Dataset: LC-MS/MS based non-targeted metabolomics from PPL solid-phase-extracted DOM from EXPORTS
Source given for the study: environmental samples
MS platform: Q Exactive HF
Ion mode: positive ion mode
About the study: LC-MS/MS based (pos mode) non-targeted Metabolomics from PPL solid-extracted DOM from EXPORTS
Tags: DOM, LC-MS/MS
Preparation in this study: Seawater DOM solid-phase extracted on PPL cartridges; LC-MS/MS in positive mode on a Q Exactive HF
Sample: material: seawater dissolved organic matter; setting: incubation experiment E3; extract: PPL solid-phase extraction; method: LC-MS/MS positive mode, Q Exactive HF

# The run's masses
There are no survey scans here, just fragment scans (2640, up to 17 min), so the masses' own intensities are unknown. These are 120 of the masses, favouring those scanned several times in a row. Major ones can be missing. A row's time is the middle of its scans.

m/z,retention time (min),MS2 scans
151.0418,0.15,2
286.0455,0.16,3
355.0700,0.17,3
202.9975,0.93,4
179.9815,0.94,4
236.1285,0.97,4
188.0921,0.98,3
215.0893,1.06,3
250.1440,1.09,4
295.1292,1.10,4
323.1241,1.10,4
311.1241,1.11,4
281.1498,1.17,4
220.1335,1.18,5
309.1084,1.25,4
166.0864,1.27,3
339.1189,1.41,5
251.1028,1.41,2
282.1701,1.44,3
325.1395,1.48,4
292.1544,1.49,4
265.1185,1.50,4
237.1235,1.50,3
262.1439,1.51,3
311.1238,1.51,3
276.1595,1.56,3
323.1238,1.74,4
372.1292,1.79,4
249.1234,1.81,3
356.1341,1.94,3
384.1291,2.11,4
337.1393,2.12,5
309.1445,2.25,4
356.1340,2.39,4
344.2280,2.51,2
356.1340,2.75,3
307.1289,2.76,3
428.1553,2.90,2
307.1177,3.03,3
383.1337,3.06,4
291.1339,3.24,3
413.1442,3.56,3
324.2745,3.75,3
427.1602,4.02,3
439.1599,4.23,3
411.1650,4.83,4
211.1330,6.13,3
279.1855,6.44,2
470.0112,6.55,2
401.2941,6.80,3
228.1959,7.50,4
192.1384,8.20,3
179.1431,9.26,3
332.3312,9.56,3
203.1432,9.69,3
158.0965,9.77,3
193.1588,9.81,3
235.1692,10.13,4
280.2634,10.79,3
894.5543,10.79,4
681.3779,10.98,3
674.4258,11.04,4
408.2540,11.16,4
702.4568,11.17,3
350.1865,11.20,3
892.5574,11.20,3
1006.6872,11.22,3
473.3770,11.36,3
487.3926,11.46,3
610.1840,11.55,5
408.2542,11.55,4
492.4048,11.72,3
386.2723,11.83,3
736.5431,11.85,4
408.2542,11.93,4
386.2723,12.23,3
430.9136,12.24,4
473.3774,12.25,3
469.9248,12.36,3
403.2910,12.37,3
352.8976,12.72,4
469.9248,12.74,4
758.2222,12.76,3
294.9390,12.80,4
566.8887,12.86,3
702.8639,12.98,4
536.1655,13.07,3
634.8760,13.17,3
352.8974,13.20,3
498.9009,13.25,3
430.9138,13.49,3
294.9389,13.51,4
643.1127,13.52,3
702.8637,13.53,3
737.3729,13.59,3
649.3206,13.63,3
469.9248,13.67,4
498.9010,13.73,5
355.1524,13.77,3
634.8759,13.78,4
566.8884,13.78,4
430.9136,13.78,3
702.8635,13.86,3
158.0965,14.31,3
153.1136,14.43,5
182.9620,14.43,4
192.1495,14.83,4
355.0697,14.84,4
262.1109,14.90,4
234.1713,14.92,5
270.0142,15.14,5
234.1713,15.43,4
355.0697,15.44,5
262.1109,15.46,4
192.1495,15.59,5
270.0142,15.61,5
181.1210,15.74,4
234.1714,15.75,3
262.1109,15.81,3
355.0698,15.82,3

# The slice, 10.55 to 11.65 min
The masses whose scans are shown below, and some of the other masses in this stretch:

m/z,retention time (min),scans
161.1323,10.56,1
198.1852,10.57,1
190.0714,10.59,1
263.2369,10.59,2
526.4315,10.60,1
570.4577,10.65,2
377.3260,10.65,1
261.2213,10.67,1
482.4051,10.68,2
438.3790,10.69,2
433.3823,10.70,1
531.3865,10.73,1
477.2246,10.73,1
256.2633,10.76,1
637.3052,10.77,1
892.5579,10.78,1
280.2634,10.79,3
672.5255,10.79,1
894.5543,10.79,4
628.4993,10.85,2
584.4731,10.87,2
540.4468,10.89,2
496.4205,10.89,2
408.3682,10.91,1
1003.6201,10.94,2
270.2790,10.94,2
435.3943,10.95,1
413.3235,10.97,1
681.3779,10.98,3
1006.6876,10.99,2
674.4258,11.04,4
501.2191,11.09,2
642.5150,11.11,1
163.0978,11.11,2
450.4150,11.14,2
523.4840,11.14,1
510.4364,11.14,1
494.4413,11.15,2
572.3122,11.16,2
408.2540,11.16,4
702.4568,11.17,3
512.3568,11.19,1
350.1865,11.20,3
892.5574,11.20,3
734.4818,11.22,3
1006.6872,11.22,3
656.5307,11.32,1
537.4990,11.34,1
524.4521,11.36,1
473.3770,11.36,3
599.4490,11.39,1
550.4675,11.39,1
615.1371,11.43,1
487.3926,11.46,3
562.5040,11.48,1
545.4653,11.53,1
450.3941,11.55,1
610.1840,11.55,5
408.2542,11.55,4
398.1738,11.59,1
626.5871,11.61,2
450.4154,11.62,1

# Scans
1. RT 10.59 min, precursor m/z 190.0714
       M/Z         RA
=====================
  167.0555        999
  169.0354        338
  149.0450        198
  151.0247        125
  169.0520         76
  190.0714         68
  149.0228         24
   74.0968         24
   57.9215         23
Reads as siloxane background ion.

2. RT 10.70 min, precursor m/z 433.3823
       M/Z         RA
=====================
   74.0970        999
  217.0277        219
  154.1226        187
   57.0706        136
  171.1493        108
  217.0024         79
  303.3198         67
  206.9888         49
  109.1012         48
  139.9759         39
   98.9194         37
Fragments with one fitting formula: 171.1493 C9H19N2O+, 154.1226 C9H16NO+, 74.0970 C4H12N+.

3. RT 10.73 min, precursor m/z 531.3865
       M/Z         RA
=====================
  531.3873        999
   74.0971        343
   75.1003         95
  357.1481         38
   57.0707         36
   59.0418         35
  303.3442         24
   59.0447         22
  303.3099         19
The ion is C27H56NaO8+. Another ion of the same compound would help confirm this.

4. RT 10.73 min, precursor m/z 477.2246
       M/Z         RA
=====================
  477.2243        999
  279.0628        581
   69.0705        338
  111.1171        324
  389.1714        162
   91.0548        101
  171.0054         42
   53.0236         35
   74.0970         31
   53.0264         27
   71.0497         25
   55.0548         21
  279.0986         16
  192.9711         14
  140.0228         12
[M+Na]+ of C27H34O6; a weak lead is CC(C)C(=O)OCC(C)(C)C(OC(=O)c1ccccc1C(=O)OCc1ccccc1)C(C)C or something close to it.
Assigned peaks: m/z 477.2243 C27H34NaO6+ (precursor) | m/z 279.0628 C15H12NaO4+ loss of C12H22O2 | m/z 111.1171 C8H15+ | m/z 91.0548 C7H7+ | m/z 71.0497 C4H7O+ | m/z 69.0705 C5H9+

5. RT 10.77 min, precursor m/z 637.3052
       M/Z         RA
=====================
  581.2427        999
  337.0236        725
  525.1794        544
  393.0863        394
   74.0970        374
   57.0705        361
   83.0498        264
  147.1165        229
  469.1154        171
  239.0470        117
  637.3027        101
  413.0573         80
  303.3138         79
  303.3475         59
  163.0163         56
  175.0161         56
Tentatively CC(C)(C)c1ccc(OP2(=O)OCC3(CO2)COP(=O)(Oc2ccc(C(C)(C)C)cc2C(C)(C)C)OC3)c(C(C)(C)C)c1 (C33H50O8P2, [M+H]+).
Assigned peaks: m/z 637.3027 C33H51O8P2+ (precursor) | m/z 581.2427 C29H43O8P2+ loss of C4H8 | m/z 413.0573 C17H19O8P2+ | m/z 393.0863 C15H23O8P2+ | m/z 337.0236 C11H15O8P2+ | m/z 239.0470 C11H12O4P+ | m/z 175.0161 C6H8O4P+ | m/z 163.0163 C5H8O4P+ | m/z 147.1165 C11H15+ | m/z 83.0498 C5H7O+ | m/z 57.0705 C4H9+
Ranked candidates for C33H50O8P2 [M+H]+: CC(C)(C)c1ccc(OP2(=O)OCC3(CO2)COP(=O)(Oc2ccc(C(C)(C)C)cc2C(C)(C)C)OC3)c(C(C)(C)C)c1 0.64 | other 0.36

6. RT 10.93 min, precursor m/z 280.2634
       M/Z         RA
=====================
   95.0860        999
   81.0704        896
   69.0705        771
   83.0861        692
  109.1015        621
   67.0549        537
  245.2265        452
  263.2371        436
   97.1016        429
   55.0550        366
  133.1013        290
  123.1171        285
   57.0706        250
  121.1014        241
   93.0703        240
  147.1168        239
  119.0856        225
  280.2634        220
Tentatively the lipid FA 18:2 amide (C18H33NO, [M+H]+).
Assigned peaks: m/z 280.2634 C18H34NO+ (precursor) | m/z 263.2371 C18H31O+ loss of NH3 | m/z 245.2265 C18H29+ loss of H2O + NH3 | m/z 147.1168 C11H15+ | m/z 133.1013 C10H13+ | m/z 123.1171 C9H15+ loss of C9H19NO | m/z 121.1014 C9H13+ loss of C9H21NO | m/z 119.0856 C9H11+ | m/z 109.1015 C8H13+ loss of C10H21NO | m/z 97.1016 C7H13+ loss of C11H21NO | m/z 95.0860 C7H11+ loss of C11H23NO | m/z 93.0703 C7H9+ loss of C11H25NO | m/z 83.0861 C6H11+ loss of C12H23NO | m/z 81.0704 C6H9+ loss of C12H25NO | m/z 69.0705 C5H9+ | m/z 67.0549 C5H7+ | m/z 57.0706 C4H9+ | m/z 55.0550 C4H7+

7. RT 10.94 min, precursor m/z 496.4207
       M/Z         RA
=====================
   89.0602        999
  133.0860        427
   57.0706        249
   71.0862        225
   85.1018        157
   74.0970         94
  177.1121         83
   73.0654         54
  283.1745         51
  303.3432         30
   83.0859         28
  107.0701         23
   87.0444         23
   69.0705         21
[M+NH4]+ of C26H54O7; a weak lead is 3,6,9,12,15,18-Hexaoxadotriacontan-1-ol, CCCCCCCCCCCCCCOCCOCCOCCOCCOCCOCCO or something close to it.
Assigned peaks: m/z 85.1018 C6H13+ | m/z 73.0654 C4H9O+ | m/z 71.0862 C5H11+ | m/z 57.0706 C4H9+

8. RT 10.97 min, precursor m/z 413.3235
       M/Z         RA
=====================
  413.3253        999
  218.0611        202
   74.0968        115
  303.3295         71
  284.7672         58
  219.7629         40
The ion is C22H46NaO5+. Another ion of the same compound would help confirm this.

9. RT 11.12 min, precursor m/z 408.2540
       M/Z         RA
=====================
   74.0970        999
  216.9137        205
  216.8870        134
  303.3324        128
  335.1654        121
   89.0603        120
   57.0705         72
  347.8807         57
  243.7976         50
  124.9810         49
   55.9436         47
Fragments with one fitting formula: 89.0603 C4H9O2+, 74.0970 C4H12N+, 57.0705 C4H9+. Tentative formulas, best first: C26H34NO3+, score 0.49.

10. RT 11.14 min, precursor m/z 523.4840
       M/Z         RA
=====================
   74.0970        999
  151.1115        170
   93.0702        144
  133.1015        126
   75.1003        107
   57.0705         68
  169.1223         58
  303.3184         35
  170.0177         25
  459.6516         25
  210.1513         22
Tentative formulas, best first: C32H63N2O3+, score 0.76. The first would be C32H62N2O3 as [M+H]+. Assuming C32H63N2O3+: assigned product ions: 169.1223 C10H17O2+, 151.1115 C10H15O+, 133.1015 C10H13+, 93.0702 C7H9+, 74.0970 C4H12N+, 57.0705 C4H9+.

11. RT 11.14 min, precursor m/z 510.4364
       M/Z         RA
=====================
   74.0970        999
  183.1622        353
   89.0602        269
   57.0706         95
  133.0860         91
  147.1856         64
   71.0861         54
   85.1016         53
Best ion formula, uncertain: C27H60NO7+.
Assigned peaks: m/z 85.1016 C6H13+ | m/z 71.0861 C5H11+ | m/z 57.0706 C4H9+

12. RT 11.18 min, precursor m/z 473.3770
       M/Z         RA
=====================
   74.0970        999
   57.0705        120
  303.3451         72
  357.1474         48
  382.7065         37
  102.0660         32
Fragments with one fitting formula: 74.0970 C4H12N+, 57.0705 C4H9+. Tentative formulas, best first: C26H53N2O3S+, score 0.23.

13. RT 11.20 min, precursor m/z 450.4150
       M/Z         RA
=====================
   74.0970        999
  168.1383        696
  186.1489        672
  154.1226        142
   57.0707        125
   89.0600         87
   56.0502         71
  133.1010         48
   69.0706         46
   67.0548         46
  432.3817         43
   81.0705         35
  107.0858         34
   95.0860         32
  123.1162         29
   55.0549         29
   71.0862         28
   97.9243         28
Fragments with one fitting formula: 168.1383 C10H18NO+, 154.1226 C9H16NO+, 89.0600 C4H9O2+, 74.0970 C4H12N+.

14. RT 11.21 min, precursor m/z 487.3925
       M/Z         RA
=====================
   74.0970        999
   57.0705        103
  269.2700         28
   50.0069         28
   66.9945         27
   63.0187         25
Fragments with one fitting formula: 74.0970 C4H12N+, 57.0705 C4H9+. Tentative formulas, best first: C27H55N2O3S+, score 0.36.

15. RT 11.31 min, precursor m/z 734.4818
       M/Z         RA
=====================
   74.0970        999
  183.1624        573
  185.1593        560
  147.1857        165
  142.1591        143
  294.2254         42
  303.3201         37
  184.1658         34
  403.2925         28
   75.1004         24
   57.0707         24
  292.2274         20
Fragments with one fitting formula: 142.1591 C9H20N+, 74.0970 C4H12N+.

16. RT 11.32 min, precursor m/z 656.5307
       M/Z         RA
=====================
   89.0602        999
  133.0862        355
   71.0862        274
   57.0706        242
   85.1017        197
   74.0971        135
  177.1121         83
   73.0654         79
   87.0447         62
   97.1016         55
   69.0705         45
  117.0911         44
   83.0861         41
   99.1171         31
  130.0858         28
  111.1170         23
Likely CCCCCCCCCCCCCCCCOCCOCCOCCOCCOCCOCCOCCOCCOCCO or a close isomer (C34H70O10, [M+NH4]+).
Assigned peaks: m/z 117.0911 C6H13O2+ | m/z 97.1016 C7H13+ | m/z 87.0447 C4H7O2+ | m/z 85.1017 C6H13+ | m/z 83.0861 C6H11+ | m/z 73.0654 C4H9O+ | m/z 71.0862 C5H11+ | m/z 69.0705 C5H9+ | m/z 57.0706 C4H9+

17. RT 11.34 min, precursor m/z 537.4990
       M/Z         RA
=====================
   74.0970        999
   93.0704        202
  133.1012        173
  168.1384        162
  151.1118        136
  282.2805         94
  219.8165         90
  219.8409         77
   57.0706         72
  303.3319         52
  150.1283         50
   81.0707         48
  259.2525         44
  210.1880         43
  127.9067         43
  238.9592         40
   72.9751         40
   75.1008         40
Tentative formulas, best first: C33H65N2O3+, score 0.64. The first would be C33H64N2O3 as [M+H]+. Assuming C33H65N2O3+: fragments: 282.2805 C18H36NO+, 168.1384 C10H18NO+, 151.1118 C10H15O+, 150.1283 C10H16N+, 133.1012 C10H13+, 93.0704 C7H9+, 81.0707 C6H9+, 74.0970 C4H12N+, 57.0706 C4H9+.

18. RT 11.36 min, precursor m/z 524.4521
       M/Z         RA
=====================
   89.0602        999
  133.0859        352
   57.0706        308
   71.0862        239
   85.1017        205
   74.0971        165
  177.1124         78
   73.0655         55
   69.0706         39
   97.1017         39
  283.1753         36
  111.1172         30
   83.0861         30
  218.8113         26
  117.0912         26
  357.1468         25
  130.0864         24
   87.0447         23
[M+NH4]+ of C28H58O7; a weak lead is CCCCCCCCCCCCCCCCOCCOCCOCCOCCOCCOCCO or something close to it.
Assigned peaks: m/z 85.1017 C6H13+ | m/z 73.0655 C4H9O+ | m/z 71.0862 C5H11+ | m/z 57.0706 C4H9+

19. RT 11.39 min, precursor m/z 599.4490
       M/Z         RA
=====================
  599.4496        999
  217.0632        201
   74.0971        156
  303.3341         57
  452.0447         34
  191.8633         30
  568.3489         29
Best ion formula, uncertain: C32H64NaO8+. Another ion of the same compound would help confirm this.

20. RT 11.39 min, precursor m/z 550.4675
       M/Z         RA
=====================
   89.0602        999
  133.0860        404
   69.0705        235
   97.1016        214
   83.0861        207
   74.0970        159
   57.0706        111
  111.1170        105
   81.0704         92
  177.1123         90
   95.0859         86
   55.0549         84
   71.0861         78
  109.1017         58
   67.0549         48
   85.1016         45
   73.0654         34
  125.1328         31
[M+NH4]+ of C30H60O7; a weak lead is CCCCCCCCC=CCCCCCCCCOCCOCCOCCOCCOCCOCCO or something close to it.
Assigned peaks: m/z 111.1170 C8H15+ | m/z 109.1017 C8H13+ | m/z 97.1016 C7H13+ | m/z 95.0859 C7H11+ | m/z 85.1016 C6H13+ | m/z 83.0861 C6H11+ | m/z 81.0704 C6H9+ | m/z 71.0861 C5H11+ | m/z 69.0705 C5H9+ | m/z 67.0549 C5H7+ | m/z 57.0706 C4H9+ | m/z 55.0549 C4H7+

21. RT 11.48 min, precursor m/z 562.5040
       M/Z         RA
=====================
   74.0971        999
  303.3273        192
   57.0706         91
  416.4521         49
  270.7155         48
Fragments with one fitting formula: 74.0971 C4H12N+. Tentative formulas, best first: C32H68NO6+, score 0.33.

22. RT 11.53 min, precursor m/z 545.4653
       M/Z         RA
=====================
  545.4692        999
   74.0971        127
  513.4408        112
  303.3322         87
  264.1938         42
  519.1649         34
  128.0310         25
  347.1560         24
Precursor loses CH4O to 513.4408. Fragments with one fitting formula: 74.0971 C4H12N+.

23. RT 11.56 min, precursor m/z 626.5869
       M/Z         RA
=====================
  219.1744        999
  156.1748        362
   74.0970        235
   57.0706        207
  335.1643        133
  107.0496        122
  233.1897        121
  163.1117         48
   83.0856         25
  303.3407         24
Tentative formulas, best first: C42H76NO2+, score 0.91. Assuming C42H76NO2+: fragments: 233.1897 C16H25O+, 219.1744 C15H23O+, 163.1117 C11H15O+, 156.1748 C10H22N+, 107.0496 C7H7O+, 57.0706 C4H9+.

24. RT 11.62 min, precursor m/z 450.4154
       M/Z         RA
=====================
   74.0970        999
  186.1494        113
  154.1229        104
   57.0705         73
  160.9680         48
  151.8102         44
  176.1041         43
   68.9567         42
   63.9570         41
Fragments with one fitting formula: 154.1229 C9H16NO+, 74.0970 C4H12N+, 57.0705 C4H9+.

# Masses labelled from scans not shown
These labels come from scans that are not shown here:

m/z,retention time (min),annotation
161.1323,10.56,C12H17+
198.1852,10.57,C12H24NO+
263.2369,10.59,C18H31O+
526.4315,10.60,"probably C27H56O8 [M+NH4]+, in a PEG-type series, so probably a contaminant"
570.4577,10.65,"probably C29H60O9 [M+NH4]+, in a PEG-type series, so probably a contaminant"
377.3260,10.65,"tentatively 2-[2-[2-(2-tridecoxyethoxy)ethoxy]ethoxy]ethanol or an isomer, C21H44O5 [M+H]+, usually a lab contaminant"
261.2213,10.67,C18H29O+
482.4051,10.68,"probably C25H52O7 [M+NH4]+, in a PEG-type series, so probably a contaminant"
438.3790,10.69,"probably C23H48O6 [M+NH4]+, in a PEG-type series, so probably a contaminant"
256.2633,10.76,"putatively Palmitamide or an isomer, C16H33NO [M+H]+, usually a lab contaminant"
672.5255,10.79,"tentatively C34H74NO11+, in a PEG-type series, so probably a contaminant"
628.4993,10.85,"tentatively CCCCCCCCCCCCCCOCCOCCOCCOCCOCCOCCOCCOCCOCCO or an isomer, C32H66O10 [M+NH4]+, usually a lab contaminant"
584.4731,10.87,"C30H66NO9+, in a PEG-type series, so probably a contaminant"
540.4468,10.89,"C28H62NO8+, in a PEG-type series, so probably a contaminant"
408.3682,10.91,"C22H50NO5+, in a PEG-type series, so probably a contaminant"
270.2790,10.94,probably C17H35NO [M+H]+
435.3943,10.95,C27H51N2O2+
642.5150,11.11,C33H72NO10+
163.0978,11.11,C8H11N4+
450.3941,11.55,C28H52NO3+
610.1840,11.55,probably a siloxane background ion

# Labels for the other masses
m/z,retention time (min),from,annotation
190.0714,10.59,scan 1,probably a siloxane background ion
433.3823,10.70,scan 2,no label
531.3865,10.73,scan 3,probably C27H56NaO8+
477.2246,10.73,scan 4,"tentatively CC(C)C(=O)OCC(C)(C)C(OC(=O)c1ccccc1C(=O)OCc1ccccc1)C(C)C or an isomer, C27H34O6 [M+Na]+, usually a lab contaminant"
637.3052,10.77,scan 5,"tentatively CC(C)(C)c1ccc(OP2(=O)OCC3(CO2)COP(=O)(Oc2ccc(C(C)(C)C)cc2C(C)(C)C)OC3)c(C(C)(C)C)c1, C33H50O8P2 [M+H]+, usually a lab contaminant"
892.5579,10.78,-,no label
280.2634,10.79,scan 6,"tentatively FA 18:2 amide, C18H33NO [M+H]+"
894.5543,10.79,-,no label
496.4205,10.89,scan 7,"tentatively 3,6,9,12,15,18-Hexaoxadotriacontan-1-ol or an isomer, C26H54O7 [M+NH4]+, usually a lab contaminant"
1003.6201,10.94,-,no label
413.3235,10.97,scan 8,probably C22H46NaO5+
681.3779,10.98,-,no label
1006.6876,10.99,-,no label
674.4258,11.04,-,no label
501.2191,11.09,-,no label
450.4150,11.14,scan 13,no label
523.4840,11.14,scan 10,no label
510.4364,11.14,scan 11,tentatively C27H60NO7+
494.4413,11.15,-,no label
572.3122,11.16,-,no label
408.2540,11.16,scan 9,no label
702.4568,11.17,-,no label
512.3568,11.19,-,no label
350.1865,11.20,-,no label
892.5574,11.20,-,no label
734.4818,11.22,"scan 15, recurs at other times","no label (perhaps background, or a peak's tail)"
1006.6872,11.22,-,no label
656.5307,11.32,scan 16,"likely CCCCCCCCCCCCCCCCOCCOCCOCCOCCOCCOCCOCCOCCOCCO or an isomer, C34H70O10 [M+NH4]+, usually a lab contaminant"
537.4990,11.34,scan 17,no label
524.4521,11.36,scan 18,"tentatively CCCCCCCCCCCCCCCCOCCOCCOCCOCCOCCOCCO or an isomer, C28H58O7 [M+NH4]+, usually a lab contaminant"
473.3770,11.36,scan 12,no label
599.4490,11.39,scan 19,tentatively C32H64NaO8+
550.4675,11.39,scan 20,"tentatively CCCCCCCCC=CCCCCCCCCOCCOCCOCCOCCOCCOCCO or an isomer, C30H60O7 [M+NH4]+, usually a lab contaminant"
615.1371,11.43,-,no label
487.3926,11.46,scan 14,no label
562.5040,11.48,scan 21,no label
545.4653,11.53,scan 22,no label
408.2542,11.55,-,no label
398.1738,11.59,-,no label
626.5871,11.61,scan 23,no label
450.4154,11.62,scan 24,no label